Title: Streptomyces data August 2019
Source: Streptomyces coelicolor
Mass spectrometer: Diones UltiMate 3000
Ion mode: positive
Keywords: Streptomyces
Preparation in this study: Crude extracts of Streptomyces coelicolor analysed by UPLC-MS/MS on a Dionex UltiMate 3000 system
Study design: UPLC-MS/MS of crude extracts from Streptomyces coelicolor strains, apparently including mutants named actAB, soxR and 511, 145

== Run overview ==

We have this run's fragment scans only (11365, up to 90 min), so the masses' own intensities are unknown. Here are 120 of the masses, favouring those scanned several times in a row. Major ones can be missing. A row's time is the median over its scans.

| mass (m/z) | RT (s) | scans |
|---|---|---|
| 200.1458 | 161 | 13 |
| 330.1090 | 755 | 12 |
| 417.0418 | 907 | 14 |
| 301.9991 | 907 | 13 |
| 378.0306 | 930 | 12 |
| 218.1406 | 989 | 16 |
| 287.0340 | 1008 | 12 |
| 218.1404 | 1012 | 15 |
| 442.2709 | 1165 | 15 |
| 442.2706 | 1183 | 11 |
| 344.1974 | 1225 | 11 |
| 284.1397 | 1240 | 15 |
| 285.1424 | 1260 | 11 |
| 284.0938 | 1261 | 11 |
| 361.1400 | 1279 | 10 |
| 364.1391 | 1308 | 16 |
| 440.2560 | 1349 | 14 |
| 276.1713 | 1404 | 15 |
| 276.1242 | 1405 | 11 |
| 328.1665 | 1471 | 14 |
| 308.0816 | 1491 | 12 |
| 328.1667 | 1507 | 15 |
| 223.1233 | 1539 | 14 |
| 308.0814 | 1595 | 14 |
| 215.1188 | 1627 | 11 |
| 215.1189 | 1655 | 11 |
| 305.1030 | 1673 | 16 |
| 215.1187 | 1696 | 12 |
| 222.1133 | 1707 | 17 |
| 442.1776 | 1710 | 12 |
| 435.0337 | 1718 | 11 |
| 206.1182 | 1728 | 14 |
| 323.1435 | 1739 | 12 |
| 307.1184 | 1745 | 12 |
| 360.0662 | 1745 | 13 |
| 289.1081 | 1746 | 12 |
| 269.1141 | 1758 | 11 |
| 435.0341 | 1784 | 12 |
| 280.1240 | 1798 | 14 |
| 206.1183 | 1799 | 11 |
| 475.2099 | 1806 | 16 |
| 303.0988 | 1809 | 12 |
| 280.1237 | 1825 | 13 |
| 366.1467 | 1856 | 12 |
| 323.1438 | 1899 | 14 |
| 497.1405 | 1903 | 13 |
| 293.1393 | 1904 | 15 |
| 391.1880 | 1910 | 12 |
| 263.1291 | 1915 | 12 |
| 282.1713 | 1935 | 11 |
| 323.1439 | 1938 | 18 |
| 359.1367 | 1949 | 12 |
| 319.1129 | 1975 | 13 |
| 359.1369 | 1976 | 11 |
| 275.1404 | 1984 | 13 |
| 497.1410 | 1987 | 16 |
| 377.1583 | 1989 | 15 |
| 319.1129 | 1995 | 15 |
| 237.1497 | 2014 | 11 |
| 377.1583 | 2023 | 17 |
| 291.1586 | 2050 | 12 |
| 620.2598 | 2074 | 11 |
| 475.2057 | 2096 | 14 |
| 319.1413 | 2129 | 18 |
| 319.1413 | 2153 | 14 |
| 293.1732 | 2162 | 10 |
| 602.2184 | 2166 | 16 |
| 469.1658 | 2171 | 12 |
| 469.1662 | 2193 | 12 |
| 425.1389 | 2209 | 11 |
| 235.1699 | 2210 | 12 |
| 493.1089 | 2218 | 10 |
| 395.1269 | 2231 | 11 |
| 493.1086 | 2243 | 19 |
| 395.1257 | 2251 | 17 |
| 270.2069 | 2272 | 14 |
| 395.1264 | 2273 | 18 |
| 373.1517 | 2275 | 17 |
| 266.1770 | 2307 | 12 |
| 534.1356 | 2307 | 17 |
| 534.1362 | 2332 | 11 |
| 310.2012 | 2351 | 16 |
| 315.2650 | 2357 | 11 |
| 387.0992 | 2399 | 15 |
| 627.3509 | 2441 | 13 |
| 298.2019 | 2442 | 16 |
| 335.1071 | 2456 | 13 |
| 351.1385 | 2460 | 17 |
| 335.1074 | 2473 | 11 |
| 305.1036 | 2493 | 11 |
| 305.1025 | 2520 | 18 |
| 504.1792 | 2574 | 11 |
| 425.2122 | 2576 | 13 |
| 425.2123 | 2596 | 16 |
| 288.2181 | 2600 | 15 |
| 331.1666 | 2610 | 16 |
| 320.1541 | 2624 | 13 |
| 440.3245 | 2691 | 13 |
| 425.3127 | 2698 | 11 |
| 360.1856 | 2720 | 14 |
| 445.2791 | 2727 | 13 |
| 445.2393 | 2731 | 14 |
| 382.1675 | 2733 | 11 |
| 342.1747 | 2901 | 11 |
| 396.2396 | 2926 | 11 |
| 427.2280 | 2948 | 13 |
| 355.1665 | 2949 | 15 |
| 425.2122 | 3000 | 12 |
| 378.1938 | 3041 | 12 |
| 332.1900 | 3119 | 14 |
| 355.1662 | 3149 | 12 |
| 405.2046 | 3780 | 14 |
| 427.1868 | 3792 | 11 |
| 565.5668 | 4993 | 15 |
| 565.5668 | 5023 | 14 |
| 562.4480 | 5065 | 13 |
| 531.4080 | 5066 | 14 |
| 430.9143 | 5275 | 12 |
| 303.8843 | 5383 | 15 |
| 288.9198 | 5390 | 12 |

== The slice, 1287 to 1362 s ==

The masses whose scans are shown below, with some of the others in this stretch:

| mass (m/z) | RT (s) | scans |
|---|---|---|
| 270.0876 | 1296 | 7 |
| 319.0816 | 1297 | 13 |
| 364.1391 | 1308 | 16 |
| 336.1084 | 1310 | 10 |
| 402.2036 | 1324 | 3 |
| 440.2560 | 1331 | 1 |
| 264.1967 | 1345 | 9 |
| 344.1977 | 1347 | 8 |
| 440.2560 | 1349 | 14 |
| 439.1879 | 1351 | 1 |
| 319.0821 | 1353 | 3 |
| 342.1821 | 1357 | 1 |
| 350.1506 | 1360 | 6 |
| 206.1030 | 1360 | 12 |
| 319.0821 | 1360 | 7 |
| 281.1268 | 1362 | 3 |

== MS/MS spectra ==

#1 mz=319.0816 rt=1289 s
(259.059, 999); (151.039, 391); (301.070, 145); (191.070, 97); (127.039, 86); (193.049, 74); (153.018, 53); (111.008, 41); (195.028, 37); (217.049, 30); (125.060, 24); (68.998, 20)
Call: [M+H]+ of Octoketide 4b (C16H14O7); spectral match. Cc1cc(O)cc2c1C(=O)CC(O)(Cc1cc(=O)cc(O)o1)O2.
Fragment ions:
  301.070: C16H13O6+ (H2O lost)
  259.059: C14H11O5+ (C2H4O2 lost)
  217.049: C12H9O4+ (C4H6O3 lost)
  195.028: C9H7O5+ (C7H8O2 lost)
  193.049: C10H9O4+ (C6H6O3 lost)
  191.070: C11H11O3+ (C5H4O4 lost)
  153.018: C7H5O4+ (C9H10O3 lost)
  151.039: C8H7O3+ (C8H8O4 lost)
  127.039: C6H7O3+ (C10H8O4 lost)
  125.060: C7H9O2+ (C9H6O5 lost)
  111.008: C5H3O3+
  68.998: C3HO2+

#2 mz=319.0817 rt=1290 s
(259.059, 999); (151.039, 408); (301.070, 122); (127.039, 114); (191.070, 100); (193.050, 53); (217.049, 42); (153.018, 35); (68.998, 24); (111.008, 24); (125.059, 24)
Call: C16H14O7, seen as [M+H]+. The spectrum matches Octoketide 4b, Cc1cc(O)cc2c1C(=O)CC(O)(Cc1cc(=O)cc(O)o1)O2 (MSI level 2).
Fragment ions:
  301.070: C16H13O6+ (H2O lost)
  259.059: C14H11O5+ (C2H4O2 lost)
  217.049: C12H9O4+ (C4H6O3 lost)
  193.050: C10H9O4+ (C6H6O3 lost)
  191.070: C11H11O3+ (C5H4O4 lost)
  153.018: C7H5O4+ (C9H10O3 lost)
  151.039: C8H7O3+ (C8H8O4 lost)
  127.039: C6H7O3+ (C10H8O4 lost)
  125.059: C7H9O2+ (C9H6O5 lost)
  111.008: C5H3O3+
  68.998: C3HO2+

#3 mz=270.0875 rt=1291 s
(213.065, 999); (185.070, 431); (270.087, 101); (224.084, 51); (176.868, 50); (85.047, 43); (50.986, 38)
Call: Ion C14H12N3O3+, likely [M+H]+ of C14H11N3O3; structure open. Confidence 0.99.
Fragment ions:
  270.087: precursor
  213.065: C12H9N2O2+ (C2H3NO lost)
  185.070: C11H9N2O+ (C3H3NO2 lost)
Candidates for C14H11N3O3 [M+H]+, with the chance of each:
  O=C(O)CNC(=O)c1cc2c(cn1)[nH]c1ccccc12 (in silico), p=0.14
  not listed, p=0.86

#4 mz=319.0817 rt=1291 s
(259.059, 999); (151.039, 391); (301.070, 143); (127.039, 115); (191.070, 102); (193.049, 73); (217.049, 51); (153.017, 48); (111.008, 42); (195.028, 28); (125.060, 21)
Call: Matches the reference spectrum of Octoketide 4b. Formula C16H14O7, ion [M+H]+, structure Cc1cc(O)cc2c1C(=O)CC(O)(Cc1cc(=O)cc(O)o1)O2. No standard was run, so an isomer is possible.
Fragment ions:
  301.070: C16H13O6+ (H2O lost)
  259.059: C14H11O5+ (C2H4O2 lost)
  217.049: C12H9O4+ (C4H6O3 lost)
  195.028: C9H7O5+ (C7H8O2 lost)
  193.049: C10H9O4+ (C6H6O3 lost)
  191.070: C11H11O3+ (C5H4O4 lost)
  153.017: C7H5O4+ (C9H10O3 lost)
  151.039: C8H7O3+ (C8H8O4 lost)
  127.039: C6H7O3+ (C10H8O4 lost)
  125.060: C7H9O2+ (C9H6O5 lost)
  111.008: C5H3O3+

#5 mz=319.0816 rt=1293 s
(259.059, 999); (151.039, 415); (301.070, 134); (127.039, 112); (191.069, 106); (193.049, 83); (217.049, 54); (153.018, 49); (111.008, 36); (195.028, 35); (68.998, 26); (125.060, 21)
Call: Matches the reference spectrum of Octoketide 4b. Formula C16H14O7, ion [M+H]+, structure c12c(C)cc(O)cc1OC(O)(Cc1cc(=O)cc(O)o1)CC2=O.
Fragment ions:
  301.070: C16H13O6+ (H2O lost)
  259.059: C14H11O5+ (C2H4O2 lost)
  217.049: C12H9O4+ (C4H6O3 lost)
  195.028: C9H7O5+ (C7H8O2 lost)
  193.049: C10H9O4+ (C6H6O3 lost)
  191.069: C11H11O3+ (C5H4O4 lost)
  153.018: C7H5O4+ (C9H10O3 lost)
  151.039: C8H7O3+ (C8H8O4 lost)
  127.039: C6H7O3+ (C10H8O4 lost)
  125.060: C7H9O2+ (C9H6O5 lost)
  111.008: C5H3O3+
  68.998: C3HO2+

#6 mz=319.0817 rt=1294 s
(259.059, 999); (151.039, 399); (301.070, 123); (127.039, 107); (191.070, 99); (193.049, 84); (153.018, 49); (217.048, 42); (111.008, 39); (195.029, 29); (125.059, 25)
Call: Octoketide 4b, C16H14O7, [M+H]+, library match (level 2). SMILES C(c1cc(=O)cc(O)o1)C1(O)CC(=O)c2c(C)cc(O)cc2O1.
Fragment ions:
  301.070: C16H13O6+ (H2O lost)
  259.059: C14H11O5+ (C2H4O2 lost)
  217.048: C12H9O4+ (C4H6O3 lost)
  195.029: C9H7O5+ (C7H8O2 lost)
  193.049: C10H9O4+ (C6H6O3 lost)
  191.070: C11H11O3+ (C5H4O4 lost)
  153.018: C7H5O4+ (C9H10O3 lost)
  151.039: C8H7O3+ (C8H8O4 lost)
  127.039: C6H7O3+ (C10H8O4 lost)
  125.059: C7H9O2+ (C9H6O5 lost)
  111.008: C5H3O3+

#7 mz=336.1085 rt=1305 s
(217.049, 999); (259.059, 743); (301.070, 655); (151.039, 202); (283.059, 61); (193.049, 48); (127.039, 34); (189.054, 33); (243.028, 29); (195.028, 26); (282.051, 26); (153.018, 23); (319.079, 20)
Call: Tentatively SEK-4b, Cc1cc(O)cc2c1C(=O)CC(O)(Cc1cc(O)cc(=O)o1)O2 (C16H14O7, [M+NH4]+). Confidence 0.68.
Fragment ions:
  301.070: C16H13O6+ (H2O + NH3 lost)
  283.059: C16H11O5+ (2 H2O + NH3 lost)
  259.059: C14H11O5+ (C2H7NO2 lost)
  217.049: C12H9O4+ (C4H9NO3 lost)
  193.049: C10H9O4+ (C6H9NO3 lost)
  151.039: C8H7O3+ (C8H11NO4 lost)
Candidates for C16H14O7 [M+NH4]+, with the chance of each:
  SEK-4b, Cc1cc(O)cc2c1C(=O)CC(O)(Cc1cc(O)cc(=O)o1)O2, p=0.68
  CC1(O)CC(=O)c2c(Cc3cc(O)cc(=O)o3)cc(O)cc2O1, p=0.04
  not listed, p=0.28

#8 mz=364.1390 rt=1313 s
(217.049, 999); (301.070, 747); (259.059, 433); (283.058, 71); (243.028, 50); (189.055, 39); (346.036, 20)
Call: Tentative composition C18H22NO7+. Confidence 0.51.
Fragment ions:
  301.070: C16H13O6+
  283.058: C16H11O5+
  259.059: C14H11O5+ (C4H11NO2 lost)
  217.049: C12H9O4+ (C6H13NO3 lost)

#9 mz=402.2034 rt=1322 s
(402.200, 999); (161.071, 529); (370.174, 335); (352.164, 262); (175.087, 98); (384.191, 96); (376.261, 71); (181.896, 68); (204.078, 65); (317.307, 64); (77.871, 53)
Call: Ion C21H28N3O5+, likely [M+H]+ of C21H27N3O5; structure open. Confidence 0.72.
Fragment ions:
  402.200: precursor
  384.191: C21H26N3O4+ (H2O lost)
  370.174: C20H24N3O4+ (CH4O lost)
  352.164: C20H22N3O3+
  175.087: C10H11N2O+
  161.071: C9H9N2O+

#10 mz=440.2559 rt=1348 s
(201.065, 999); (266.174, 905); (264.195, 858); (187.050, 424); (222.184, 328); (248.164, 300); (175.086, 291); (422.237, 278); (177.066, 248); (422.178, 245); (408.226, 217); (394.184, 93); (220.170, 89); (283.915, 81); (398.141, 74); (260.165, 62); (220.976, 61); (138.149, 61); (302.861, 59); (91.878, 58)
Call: Tentative composition C25H34N3O4+. Confidence 0.88.
Fragment ions:
  408.226: C24H30N3O3+ (CH4O lost)
  266.174: C15H24NO3+ (C10H10N2O lost)
  264.195: C16H26NO2+ (C9H8N2O2 lost)
  260.165: C16H22NO2+ (C9H12N2O2 lost)
  248.164: C15H22NO2+ (C10H12N2O2 lost)
  222.184: C14H24NO+
  220.170: C14H22NO+
  201.065: C11H9N2O2+
  187.050: C10H7N2O2+
  177.066: C9H9N2O2+
  175.086: C10H11N2O+

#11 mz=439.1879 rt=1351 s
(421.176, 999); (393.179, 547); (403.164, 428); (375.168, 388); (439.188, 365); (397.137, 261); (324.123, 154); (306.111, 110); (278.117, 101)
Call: Tentative composition C24H27N2O6+. Confidence 0.57.
Fragment ions:
  439.188: precursor
  421.176: C24H25N2O5+ (H2O lost)
  403.164: C24H23N2O4+ (2 H2O lost)
  397.137: C21H21N2O6+ (C3H6 lost)
  393.179: C23H25N2O4+ (CH2O2 lost)
  375.168: C23H23N2O3+ (CH2O2 + H2O lost)
  324.123: C19H18NO4+ (C5H9NO2 lost)
  306.111: C19H16NO3+ (C5H11NO3 lost)
  278.117: C18H16NO2+ (C6H11NO4 lost)

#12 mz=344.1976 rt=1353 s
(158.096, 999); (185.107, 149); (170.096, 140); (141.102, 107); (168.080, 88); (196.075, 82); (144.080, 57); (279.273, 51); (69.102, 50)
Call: Ion C19H26N3O3+, likely [M+H]+ of C19H25N3O3; structure open. Confidence 0.99.
Fragment ions:
  196.075: C13H10NO+ (C6H16N2O2 lost)
  185.107: C12H13N2+ (C7H13NO3 lost)
  170.096: C12H12N+ (C7H14N2O3 lost)
  168.080: C12H10N+ (C7H16N2O3 lost)
  158.096: C11H12N+ (C8H14N2O3 lost)
  144.080: C10H10N+
  141.102: C7H13N2O+

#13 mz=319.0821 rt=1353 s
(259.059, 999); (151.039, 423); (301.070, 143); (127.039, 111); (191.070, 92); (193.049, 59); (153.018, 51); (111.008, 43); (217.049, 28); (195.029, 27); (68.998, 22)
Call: Level 2: Octoketide 4b | C16H14O7 | [M+H]+ | c12cc(O)cc(C)c1C(=O)CC(O)(Cc1cc(=O)cc(O)o1)O2.
Fragment ions:
  301.070: C16H13O6+ (H2O lost)
  259.059: C14H11O5+ (C2H4O2 lost)
  217.049: C12H9O4+ (C4H6O3 lost)
  195.029: C9H7O5+ (C7H8O2 lost)
  193.049: C10H9O4+ (C6H6O3 lost)
  191.070: C11H11O3+ (C5H4O4 lost)
  153.018: C7H5O4+ (C9H10O3 lost)
  151.039: C8H7O3+ (C8H8O4 lost)
  127.039: C6H7O3+ (C10H8O4 lost)
  111.008: C5H3O3+
  68.998: C3HO2+

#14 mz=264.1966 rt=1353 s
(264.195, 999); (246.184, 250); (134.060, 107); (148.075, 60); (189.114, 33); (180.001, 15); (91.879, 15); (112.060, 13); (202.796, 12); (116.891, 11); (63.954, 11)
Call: The ion is C16H26NO2+. Confidence 1.00.
Fragment ions:
  264.195: precursor
  246.184: C16H24NO+ (H2O lost)
  148.075: C9H10NO+ (C7H16O lost)
  134.060: C8H8NO+ (C8H18O lost)

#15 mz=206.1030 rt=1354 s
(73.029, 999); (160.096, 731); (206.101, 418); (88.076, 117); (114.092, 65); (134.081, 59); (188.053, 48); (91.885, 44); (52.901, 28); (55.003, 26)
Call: Ion C8H16NO5+, likely [M+H]+ of C8H15NO5; structure open. Confidence 0.89.
Fragment ions:
  206.101: precursor
  160.096: C7H14NO3+ (CH2O2 lost)
  134.081: C5H12NO3+ (C3H4O2 lost)
  114.092: C6H12NO+ (C2H4O4 lost)
  88.076: C4H10NO+ (C4H6O4 lost)
  73.029: C3H5O2+ (C5H11NO3 lost)
Candidates for C8H15NO5 [M+H]+, with the chance of each:
  O=COCCN(CCO)CCOC=O (in silico), p=0.12
  not listed, p=0.88

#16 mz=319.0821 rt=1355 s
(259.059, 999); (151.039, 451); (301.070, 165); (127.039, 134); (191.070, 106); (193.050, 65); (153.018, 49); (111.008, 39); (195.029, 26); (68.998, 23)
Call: Level 2: Octoketide 4b | C16H14O7 | [M+H]+ | C1C(=O)c2c(C)cc(O)cc2OC1(O)Cc1cc(=O)cc(O)o1.
Fragment ions:
  301.070: C16H13O6+ (H2O lost)
  259.059: C14H11O5+ (C2H4O2 lost)
  195.029: C9H7O5+ (C7H8O2 lost)
  193.050: C10H9O4+ (C6H6O3 lost)
  191.070: C11H11O3+ (C5H4O4 lost)
  153.018: C7H5O4+ (C9H10O3 lost)
  151.039: C8H7O3+ (C8H8O4 lost)
  127.039: C6H7O3+ (C10H8O4 lost)
  111.008: C5H3O3+
  68.998: C3HO2+

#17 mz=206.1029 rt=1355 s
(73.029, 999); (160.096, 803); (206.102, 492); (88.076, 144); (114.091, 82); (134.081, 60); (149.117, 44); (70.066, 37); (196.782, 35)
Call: Ion C8H16NO5+, likely [M+H]+ of C8H15NO5; structure open. Confidence 0.89.
Fragment ions:
  206.102: precursor
  160.096: C7H14NO3+ (CH2O2 lost)
  134.081: C5H12NO3+ (C3H4O2 lost)
  114.091: C6H12NO+ (C2H4O4 lost)
  88.076: C4H10NO+ (C4H6O4 lost)
  73.029: C3H5O2+ (C5H11NO3 lost)
Candidates for C8H15NO5 [M+H]+, with the chance of each:
  O=COCCN(CCO)CCOC=O (in silico), p=0.12
  not listed, p=0.88

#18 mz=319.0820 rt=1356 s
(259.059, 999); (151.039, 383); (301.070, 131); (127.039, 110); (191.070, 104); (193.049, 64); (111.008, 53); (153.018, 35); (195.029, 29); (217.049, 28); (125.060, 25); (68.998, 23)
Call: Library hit: Octoketide 4b; C16H14O7; [M+H]+; Cc1cc(O)cc2c1C(=O)CC(O)(Cc1cc(=O)cc(O)o1)O2. A positional isomer or stereoisomer could give the same spectrum.
Fragment ions:
  301.070: C16H13O6+ (H2O lost)
  259.059: C14H11O5+ (C2H4O2 lost)
  217.049: C12H9O4+ (C4H6O3 lost)
  195.029: C9H7O5+ (C7H8O2 lost)
  193.049: C10H9O4+ (C6H6O3 lost)
  191.070: C11H11O3+ (C5H4O4 lost)
  153.018: C7H5O4+ (C9H10O3 lost)
  151.039: C8H7O3+ (C8H8O4 lost)
  127.039: C6H7O3+ (C10H8O4 lost)
  125.060: C7H9O2+ (C9H6O5 lost)
  111.008: C5H3O3+
  68.998: C3HO2+

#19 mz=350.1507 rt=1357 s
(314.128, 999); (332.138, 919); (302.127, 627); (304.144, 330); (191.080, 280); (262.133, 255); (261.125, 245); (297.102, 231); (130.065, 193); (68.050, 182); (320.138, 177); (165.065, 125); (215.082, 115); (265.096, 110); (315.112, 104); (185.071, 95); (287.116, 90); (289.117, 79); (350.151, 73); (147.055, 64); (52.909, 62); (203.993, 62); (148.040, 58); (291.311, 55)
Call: Ion C20H20N3O3+, likely [M+H]+ of C20H19N3O3; structure open. Confidence 0.92.
Fragment ions:
  350.151: precursor
  332.138: C20H18N3O2+ (H2O lost)
  320.138: C19H18N3O2+ (CH2O lost)
  315.112: C20H15N2O2+ (H2O + NH3 lost)
  314.128: C20H16N3O+ (2 H2O lost)
  304.144: C19H18N3O+ (CH2O2 lost)
  302.127: C19H16N3O+ (CH4O2 lost)
  297.102: C20H13N2O+ (2 H2O + NH3 lost)
  287.116: C19H15N2O+ (CH5NO2 lost)
  265.096: C16H13N2O2+ (C4H7NO lost)
  262.133: C17H16N3+ (C3H4O3 lost)
  215.082: C12H11N2O2+ (C8H9NO lost)
  191.080: C10H11N2O2+ (C10H9NO lost)
  185.071: C11H9N2O+ (C9H11NO2 lost)
  165.065: C8H9N2O2+ (C12H11NO lost)
  148.040: C8H6NO2+
  147.055: C8H7N2O+
  130.065: C9H8N+
  68.050: C4H6N+

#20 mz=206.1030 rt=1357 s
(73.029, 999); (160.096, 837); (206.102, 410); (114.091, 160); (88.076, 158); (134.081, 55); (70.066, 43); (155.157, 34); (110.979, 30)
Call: Ion C8H16NO5+, likely [M+H]+ of C8H15NO5; structure open. Confidence 0.89.
Fragment ions:
  206.102: precursor
  160.096: C7H14NO3+ (CH2O2 lost)
  134.081: C5H12NO3+ (C3H4O2 lost)
  114.091: C6H12NO+ (C2H4O4 lost)
  88.076: C4H10NO+ (C4H6O4 lost)
  73.029: C3H5O2+ (C5H11NO3 lost)
  70.066: C4H8N+ (C4H8O5 lost)
Candidates for C8H15NO5 [M+H]+, with the chance of each:
  O=COCCN(CCO)CCOC=O (in silico), p=0.12
  not listed, p=0.88

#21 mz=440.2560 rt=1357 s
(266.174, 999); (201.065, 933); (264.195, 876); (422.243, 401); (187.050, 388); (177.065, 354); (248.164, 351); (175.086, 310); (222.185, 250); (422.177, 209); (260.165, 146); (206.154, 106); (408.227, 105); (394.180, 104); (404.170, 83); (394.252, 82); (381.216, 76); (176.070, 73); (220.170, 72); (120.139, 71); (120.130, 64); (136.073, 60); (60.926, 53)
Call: Tentative composition C25H34N3O4+. Confidence 0.88.
Fragment ions:
  422.243: C25H32N3O3+ (H2O lost)
  408.227: C24H30N3O3+ (CH4O lost)
  394.252: C24H32N3O2+ (CH2O2 lost)
  381.216: C23H29N2O3+ (C2H5NO lost)
  266.174: C15H24NO3+ (C10H10N2O lost)
  264.195: C16H26NO2+ (C9H8N2O2 lost)
  260.165: C16H22NO2+ (C9H12N2O2 lost)
  248.164: C15H22NO2+ (C10H12N2O2 lost)
  222.185: C14H24NO+
  220.170: C14H22NO+
  206.154: C13H20NO+
  201.065: C11H9N2O2+
  187.050: C10H7N2O2+
  177.065: C9H9N2O2+
  176.070: C10H10NO2+
  175.086: C10H11N2O+

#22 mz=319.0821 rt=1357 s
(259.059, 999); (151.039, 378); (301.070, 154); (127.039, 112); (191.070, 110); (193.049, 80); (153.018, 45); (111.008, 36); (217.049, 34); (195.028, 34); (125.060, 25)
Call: Neutral formula C16H14O7 ([M+H]+); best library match Octoketide 4b, SMILES Cc1cc(O)cc2c1C(=O)CC(O)(Cc1cc(=O)cc(O)o1)O2.
Fragment ions:
  301.070: C16H13O6+ (H2O lost)
  259.059: C14H11O5+ (C2H4O2 lost)
  217.049: C12H9O4+ (C4H6O3 lost)
  195.028: C9H7O5+ (C7H8O2 lost)
  193.049: C10H9O4+ (C6H6O3 lost)
  191.070: C11H11O3+ (C5H4O4 lost)
  153.018: C7H5O4+ (C9H10O3 lost)
  151.039: C8H7O3+ (C8H8O4 lost)
  127.039: C6H7O3+ (C10H8O4 lost)
  125.060: C7H9O2+ (C9H6O5 lost)
  111.008: C5H3O3+

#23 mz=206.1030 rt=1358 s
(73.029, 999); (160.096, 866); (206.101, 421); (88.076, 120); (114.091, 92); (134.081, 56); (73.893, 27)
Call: Ion C8H16NO5+, likely [M+H]+ of C8H15NO5; structure open. Confidence 0.89.
Fragment ions:
  206.101: precursor
  160.096: C7H14NO3+ (CH2O2 lost)
  134.081: C5H12NO3+ (C3H4O2 lost)
  114.091: C6H12NO+ (C2H4O4 lost)
  88.076: C4H10NO+ (C4H6O4 lost)
  73.029: C3H5O2+ (C5H11NO3 lost)
Candidates for C8H15NO5 [M+H]+, with the chance of each:
  O=COCCN(CCO)CCOC=O (in silico), p=0.12
  not listed, p=0.88

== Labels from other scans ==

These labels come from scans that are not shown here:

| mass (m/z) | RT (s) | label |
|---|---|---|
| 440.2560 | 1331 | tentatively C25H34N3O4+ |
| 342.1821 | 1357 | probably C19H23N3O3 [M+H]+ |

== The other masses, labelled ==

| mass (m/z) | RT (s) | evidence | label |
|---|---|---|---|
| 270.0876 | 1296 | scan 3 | probably C14H11N3O3 [M+H]+ |
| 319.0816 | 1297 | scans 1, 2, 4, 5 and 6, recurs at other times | putatively Octoketide 4b, C16H14O7 [M+H]+ (perhaps background, or a peak's tail) |
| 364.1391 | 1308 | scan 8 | tentatively C18H22NO7+ |
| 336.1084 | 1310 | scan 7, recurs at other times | tentatively SEK-4b, C16H14O7 [M+NH4]+ (perhaps background, or a peak's tail) |
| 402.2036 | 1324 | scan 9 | probably C21H27N3O5 [M+H]+ |
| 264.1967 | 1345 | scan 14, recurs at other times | C16H26NO2+ (perhaps background, or a peak's tail) |
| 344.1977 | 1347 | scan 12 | probably C19H25N3O3 [M+H]+ |
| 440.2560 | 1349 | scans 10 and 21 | tentatively C25H34N3O4+ |
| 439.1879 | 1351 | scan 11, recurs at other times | tentatively C24H27N2O6+ (perhaps background, or a peak's tail) |
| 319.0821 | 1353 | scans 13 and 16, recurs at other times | putatively Octoketide 4b, C16H14O7 [M+H]+ (perhaps background, or a peak's tail) |
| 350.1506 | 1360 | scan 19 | probably C20H19N3O3 [M+H]+ |
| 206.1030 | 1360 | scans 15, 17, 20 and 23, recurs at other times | probably C8H15NO5 [M+H]+ (perhaps background, or a peak's tail) |
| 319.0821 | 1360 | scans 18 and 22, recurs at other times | putatively Octoketide 4b, C16H14O7 [M+H]+ (perhaps background, or a peak's tail) |
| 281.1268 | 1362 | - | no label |